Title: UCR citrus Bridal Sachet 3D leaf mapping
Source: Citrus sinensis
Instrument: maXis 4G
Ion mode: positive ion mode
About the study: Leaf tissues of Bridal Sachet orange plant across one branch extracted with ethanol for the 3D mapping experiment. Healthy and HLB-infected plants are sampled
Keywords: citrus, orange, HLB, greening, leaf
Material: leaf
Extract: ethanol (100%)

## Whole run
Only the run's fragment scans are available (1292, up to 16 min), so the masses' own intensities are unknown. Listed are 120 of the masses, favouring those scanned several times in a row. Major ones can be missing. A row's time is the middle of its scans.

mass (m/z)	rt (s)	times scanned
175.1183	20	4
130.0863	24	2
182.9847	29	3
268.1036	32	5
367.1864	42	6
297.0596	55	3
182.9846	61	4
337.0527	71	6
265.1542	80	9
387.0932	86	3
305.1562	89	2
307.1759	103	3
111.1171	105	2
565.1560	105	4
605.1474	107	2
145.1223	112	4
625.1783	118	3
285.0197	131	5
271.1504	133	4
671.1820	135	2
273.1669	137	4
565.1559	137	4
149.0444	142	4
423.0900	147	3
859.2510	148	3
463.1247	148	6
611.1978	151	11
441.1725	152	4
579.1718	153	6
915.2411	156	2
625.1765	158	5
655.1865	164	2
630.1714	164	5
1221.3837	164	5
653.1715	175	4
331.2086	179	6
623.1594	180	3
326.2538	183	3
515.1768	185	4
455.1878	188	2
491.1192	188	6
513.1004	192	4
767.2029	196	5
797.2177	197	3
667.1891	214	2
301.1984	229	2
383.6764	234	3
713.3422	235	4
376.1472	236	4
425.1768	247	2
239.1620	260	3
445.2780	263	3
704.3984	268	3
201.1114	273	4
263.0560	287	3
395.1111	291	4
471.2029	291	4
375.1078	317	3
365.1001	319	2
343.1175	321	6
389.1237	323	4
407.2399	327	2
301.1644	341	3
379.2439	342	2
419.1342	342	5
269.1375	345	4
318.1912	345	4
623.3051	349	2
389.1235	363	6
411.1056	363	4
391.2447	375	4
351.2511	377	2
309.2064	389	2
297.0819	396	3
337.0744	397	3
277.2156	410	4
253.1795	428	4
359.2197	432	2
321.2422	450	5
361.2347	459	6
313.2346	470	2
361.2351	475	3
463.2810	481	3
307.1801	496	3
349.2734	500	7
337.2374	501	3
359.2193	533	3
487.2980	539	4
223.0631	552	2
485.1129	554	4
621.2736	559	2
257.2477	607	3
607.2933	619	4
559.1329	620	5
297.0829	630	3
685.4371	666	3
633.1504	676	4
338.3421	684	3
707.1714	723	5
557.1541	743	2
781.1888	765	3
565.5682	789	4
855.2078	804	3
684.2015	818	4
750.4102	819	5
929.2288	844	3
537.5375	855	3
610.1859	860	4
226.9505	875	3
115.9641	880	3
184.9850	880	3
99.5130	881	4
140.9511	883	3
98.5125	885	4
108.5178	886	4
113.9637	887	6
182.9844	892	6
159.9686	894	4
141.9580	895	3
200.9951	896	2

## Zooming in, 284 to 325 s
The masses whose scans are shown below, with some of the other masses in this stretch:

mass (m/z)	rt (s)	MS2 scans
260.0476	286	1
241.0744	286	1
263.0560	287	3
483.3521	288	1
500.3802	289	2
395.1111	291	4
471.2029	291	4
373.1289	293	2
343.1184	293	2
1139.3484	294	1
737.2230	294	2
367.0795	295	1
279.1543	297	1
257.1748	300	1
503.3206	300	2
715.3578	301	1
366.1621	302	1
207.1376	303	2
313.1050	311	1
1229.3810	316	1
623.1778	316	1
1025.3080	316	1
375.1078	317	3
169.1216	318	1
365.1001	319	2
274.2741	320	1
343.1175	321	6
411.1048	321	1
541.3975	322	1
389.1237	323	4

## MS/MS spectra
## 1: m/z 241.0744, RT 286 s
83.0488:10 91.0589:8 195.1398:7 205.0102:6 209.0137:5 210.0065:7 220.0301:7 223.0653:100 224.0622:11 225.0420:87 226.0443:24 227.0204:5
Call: Reads as siloxane background ion. Confidence 0.95.

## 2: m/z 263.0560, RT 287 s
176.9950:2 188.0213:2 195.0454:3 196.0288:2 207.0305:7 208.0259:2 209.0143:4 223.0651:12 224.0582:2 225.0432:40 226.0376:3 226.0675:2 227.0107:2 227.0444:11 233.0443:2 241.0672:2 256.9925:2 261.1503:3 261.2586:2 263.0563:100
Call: Reads as siloxane background ion. Confidence 0.95.

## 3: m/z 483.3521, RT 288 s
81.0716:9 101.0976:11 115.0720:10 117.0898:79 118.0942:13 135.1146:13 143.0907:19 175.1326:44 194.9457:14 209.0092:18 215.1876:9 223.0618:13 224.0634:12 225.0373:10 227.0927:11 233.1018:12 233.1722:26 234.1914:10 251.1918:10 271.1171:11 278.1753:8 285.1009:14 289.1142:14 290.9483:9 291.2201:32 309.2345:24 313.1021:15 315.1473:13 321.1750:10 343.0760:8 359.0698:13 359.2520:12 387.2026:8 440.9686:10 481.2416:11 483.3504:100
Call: [M+H]+ of C24H50O9, probably PPG (8), CC(O)COC(C)COC(C)COC(C)COC(C)COC(C)COC(C)COC(C)CO.

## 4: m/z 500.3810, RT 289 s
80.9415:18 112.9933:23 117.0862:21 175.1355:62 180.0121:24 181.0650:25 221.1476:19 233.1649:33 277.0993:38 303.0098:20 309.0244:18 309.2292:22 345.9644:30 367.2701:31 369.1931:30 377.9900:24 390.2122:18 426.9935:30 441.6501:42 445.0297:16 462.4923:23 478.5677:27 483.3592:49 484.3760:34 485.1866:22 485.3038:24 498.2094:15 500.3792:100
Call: Appears at about the same time as scan 3, and together they fit one molecule, C24H50O9, as [M+H]+ there and [M+NH4]+ here. That would make the ion C24H54NO9+.

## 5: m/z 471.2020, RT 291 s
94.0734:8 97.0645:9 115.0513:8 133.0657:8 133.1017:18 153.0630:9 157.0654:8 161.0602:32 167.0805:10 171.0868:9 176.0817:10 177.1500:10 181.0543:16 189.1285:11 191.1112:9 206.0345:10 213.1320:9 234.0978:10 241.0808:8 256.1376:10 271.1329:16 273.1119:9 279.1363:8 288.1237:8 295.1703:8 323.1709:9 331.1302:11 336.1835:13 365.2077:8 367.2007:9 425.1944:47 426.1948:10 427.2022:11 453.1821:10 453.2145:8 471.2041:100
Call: [M+H]+ of C26H30O8; best candidate, uncertain: Limonin, CC1(C)OC2CC(=O)OCC23C1CC(=O)C1(C)C3CCC2(C)C(c3ccoc3)OC(=O)C3OC321.

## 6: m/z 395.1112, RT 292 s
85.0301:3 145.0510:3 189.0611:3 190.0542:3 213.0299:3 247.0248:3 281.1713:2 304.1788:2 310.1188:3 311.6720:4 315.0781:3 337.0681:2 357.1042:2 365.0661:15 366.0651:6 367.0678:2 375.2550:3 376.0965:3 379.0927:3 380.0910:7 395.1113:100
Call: Best ion formula, uncertain: C20H20NaO7+.

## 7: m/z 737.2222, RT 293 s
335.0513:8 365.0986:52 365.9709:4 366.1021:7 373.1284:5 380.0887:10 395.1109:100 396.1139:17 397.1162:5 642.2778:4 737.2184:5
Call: Best ion formula, uncertain: C32H42NaO18+. A better scan would help confirm this. Confidence 0.80.
Peak formulas, by exact mass: 373.1284 C20H21O7+ | 737.2184 C32H42NaO18+ (precursor)

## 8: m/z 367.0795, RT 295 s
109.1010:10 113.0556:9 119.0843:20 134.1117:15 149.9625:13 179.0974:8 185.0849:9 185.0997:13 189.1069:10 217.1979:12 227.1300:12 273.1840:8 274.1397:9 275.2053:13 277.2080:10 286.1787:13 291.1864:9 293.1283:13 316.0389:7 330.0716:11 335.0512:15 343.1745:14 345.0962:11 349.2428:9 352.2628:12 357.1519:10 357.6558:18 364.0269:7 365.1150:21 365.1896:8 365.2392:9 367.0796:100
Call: Best ion formula, uncertain: C18H16NaO7+. A better scan would help confirm this. Some main peaks are unassigned, so the spectrum may be mixed.

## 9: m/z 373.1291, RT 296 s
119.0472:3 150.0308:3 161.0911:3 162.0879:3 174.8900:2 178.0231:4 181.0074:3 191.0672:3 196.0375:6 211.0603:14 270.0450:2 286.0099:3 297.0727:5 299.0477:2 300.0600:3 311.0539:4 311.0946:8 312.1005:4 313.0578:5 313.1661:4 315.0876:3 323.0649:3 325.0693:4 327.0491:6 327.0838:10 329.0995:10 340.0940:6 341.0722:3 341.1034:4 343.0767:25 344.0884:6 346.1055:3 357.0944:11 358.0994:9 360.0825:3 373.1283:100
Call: Likely formula C20H20O7 ([M+H]+, ion C20H21O7+). Confidence 0.99.
Peak formulas, by exact mass: 119.0472 C8H7O+ | 211.0603 C10H11O5+ | 297.0727 C17H13O5+ | 311.0539 C17H11O6+ | 315.0876 C17H15O6+ | 325.0693 C18H13O6+ | 327.0838 C18H15O6+ | 329.0995 C18H17O6+ | 341.1034 C19H17O6+ | 343.0767 C18H15O7+ | 357.0944 C19H17O7+ | 373.1283 C20H21O7+ (precursor)

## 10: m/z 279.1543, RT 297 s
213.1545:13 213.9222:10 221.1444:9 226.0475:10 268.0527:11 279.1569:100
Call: Best ion formula, uncertain: C14H24NaO4+. Another ion of the same compound would help confirm this.

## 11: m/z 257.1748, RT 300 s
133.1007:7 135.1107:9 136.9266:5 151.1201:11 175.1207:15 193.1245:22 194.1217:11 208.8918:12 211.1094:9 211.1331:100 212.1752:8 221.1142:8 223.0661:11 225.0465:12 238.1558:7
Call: Best ion formula, uncertain: C14H25O4+. A better scan would help confirm this. Confidence 0.76.
Peak formulas, by exact mass: 133.1007 C10H13+ | 211.1331 C12H19O3+

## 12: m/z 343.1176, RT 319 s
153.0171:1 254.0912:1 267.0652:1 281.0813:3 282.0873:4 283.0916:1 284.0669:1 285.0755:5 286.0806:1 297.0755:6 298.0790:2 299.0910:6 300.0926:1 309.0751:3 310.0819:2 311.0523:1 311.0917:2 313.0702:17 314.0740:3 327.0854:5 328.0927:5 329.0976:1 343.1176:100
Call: Putatively Scutellarein tetramethyl ether (C19H18O6, [M+H]+): COc1ccc(-c2cc(=O)c3c(OC)c(OC)c(OC)cc3o2)cc1 Stereochemistry is not determined.
Peak formulas, by exact mass: 153.0171 C7H5O4+ | 267.0652 C16H11O4+ | 281.0813 C17H13O4+ | 285.0755 C16H13O5+ | 297.0755 C17H13O5+ | 299.0910 C17H15O5+ | 309.0751 C18H13O5+ | 311.0917 C18H15O5+ | 313.0702 C17H13O6+ | 327.0854 C18H15O6+ | 343.1176 C19H19O6+ (precursor)

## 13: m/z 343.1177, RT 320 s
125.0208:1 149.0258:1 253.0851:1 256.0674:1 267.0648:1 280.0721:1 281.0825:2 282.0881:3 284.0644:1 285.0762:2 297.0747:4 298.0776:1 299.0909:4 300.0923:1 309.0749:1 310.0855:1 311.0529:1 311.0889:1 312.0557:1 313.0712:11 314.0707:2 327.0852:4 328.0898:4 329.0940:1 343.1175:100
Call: Composition C19H19O6+; not identified further. Confidence 1.00.
Peak formulas, by exact mass: 253.0851 C16H13O3+ | 267.0648 C16H11O4+ | 281.0825 C17H13O4+ | 285.0762 C16H13O5+ | 297.0747 C17H13O5+ | 299.0909 C17H15O5+ | 309.0749 C18H13O5+ | 311.0889 C18H15O5+ | 313.0712 C17H13O6+ | 327.0852 C18H15O6+ | 343.1175 C19H19O6+ (precursor)

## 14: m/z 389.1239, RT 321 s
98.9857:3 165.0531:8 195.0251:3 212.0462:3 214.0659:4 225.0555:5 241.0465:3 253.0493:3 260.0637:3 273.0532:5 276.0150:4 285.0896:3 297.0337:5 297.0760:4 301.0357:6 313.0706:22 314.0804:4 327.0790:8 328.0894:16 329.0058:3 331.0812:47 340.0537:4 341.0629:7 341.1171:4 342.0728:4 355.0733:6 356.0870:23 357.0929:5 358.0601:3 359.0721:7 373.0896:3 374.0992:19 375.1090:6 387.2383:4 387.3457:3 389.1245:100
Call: Artemetin, COc1ccc(-c2oc3cc(OC)c(OC)c(O)c3c(=O)c2OC)cc1OC or a close isomer (C20H20O8, [M+H]+). Confidence 0.94.
Candidates for C20H20O8 [M+H]+, with the chance of each: Artemetin, COc1ccc(-c2oc3cc(OC)c(OC)c(O)c3c(=O)c2OC)cc1OC 0.46 | 7-Hydroxy-3,5,6,3',4'-pentamethoxyflavone, COc1ccc(-c2oc3cc(O)c(OC)c(OC)c3c(=O)c2OC)cc1OC 0.03 | other 0.51
Peak formulas, by exact mass: 165.0531 C9H9O3+ | 225.0555 C14H9O3+ | 241.0465 C14H9O4+ | 253.0493 C15H9O4+ | 297.0760 C17H13O5+ | 301.0357 C15H9O7+ | 313.0706 C17H13O6+ | 331.0812 C17H15O7+ | 341.0629 C18H13O7+ | 359.0721 C18H15O8+ | 373.0896 C19H17O8+ | 375.1090 C19H19O8+ | 389.1245 C20H21O8+ (precursor)

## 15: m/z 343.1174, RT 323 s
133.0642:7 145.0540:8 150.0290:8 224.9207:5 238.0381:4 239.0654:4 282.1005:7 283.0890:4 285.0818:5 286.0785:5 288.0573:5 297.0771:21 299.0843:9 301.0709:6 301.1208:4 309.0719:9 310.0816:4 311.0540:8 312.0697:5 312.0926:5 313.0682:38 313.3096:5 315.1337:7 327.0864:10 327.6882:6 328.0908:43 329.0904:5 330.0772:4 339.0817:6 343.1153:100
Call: Likely formula C19H18O6 ([M+H]+, ion C19H19O6+). Confidence 0.96.
Peak formulas, by exact mass: 133.0642 C9H9O+ | 297.0771 C17H13O5+ | 301.0709 C16H13O6+ | 309.0719 C18H13O5+ | 313.0682 C17H13O6+ | 327.0864 C18H15O6+ | 343.1153 C19H19O6+ (precursor)

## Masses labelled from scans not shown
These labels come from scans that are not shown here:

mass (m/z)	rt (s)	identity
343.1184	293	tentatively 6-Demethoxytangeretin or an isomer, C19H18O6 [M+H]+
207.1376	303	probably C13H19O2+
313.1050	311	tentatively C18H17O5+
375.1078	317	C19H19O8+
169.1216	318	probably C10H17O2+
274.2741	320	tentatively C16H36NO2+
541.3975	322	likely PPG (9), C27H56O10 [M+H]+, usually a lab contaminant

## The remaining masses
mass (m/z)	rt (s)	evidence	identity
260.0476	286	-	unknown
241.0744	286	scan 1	probably a siloxane background ion
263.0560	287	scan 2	probably a siloxane background ion
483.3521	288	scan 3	likely PPG (8), C24H50O9 [M+H]+, usually a lab contaminant
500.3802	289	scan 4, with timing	probably [M+NH4]+ of the molecule that gives 483.3521 (likely PPG (8)), usually a lab contaminant
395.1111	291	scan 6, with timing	probably [M+Na]+ of the molecule that gives 373.1289 (C20H20O7)
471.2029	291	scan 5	tentatively Limonin, C26H30O8 [M+H]+
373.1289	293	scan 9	probably C20H20O7 [M+H]+
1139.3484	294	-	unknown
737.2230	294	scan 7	tentatively C32H42NaO18+
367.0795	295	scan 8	tentatively C18H16NaO7+ (the spectrum may be mixed)
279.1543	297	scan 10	tentatively C14H24NaO4+
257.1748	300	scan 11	tentatively C14H25O4+
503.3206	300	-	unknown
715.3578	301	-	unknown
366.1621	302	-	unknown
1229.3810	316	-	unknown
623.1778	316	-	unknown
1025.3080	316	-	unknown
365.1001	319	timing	probably [M+Na]+ of the molecule that gives 343.1175 (putatively Scutellarein tetramethyl ether)
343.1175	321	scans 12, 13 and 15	putatively Scutellarein tetramethyl ether, C19H18O6 [M+H]+
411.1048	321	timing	probably [M+Na]+ of the molecule that gives 389.1237 (Artemetin or an isomer)
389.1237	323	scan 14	Artemetin or an isomer, C20H20O8 [M+H]+

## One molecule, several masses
- At 288 s, 2 masses probably come from one molecule, likely PPG (8) (C24H50O9), usually a lab contaminant: 483.3521 [M+H]+ and 500.3802 [M+NH4]+.
- At 293 s, 2 masses probably come from one molecule, C20H20O7: 373.1289 [M+H]+ and 395.1111 [M+Na]+.
- At 321 s, 2 masses probably come from one molecule, putatively Scutellarein tetramethyl ether (C19H18O6): 343.1175 [M+H]+ and 365.1001 [M+Na]+.
- At 323 s, 2 masses probably come from one molecule, Artemetin or an isomer (C20H20O8): 389.1237 [M+H]+ and 411.1048 [M+Na]+.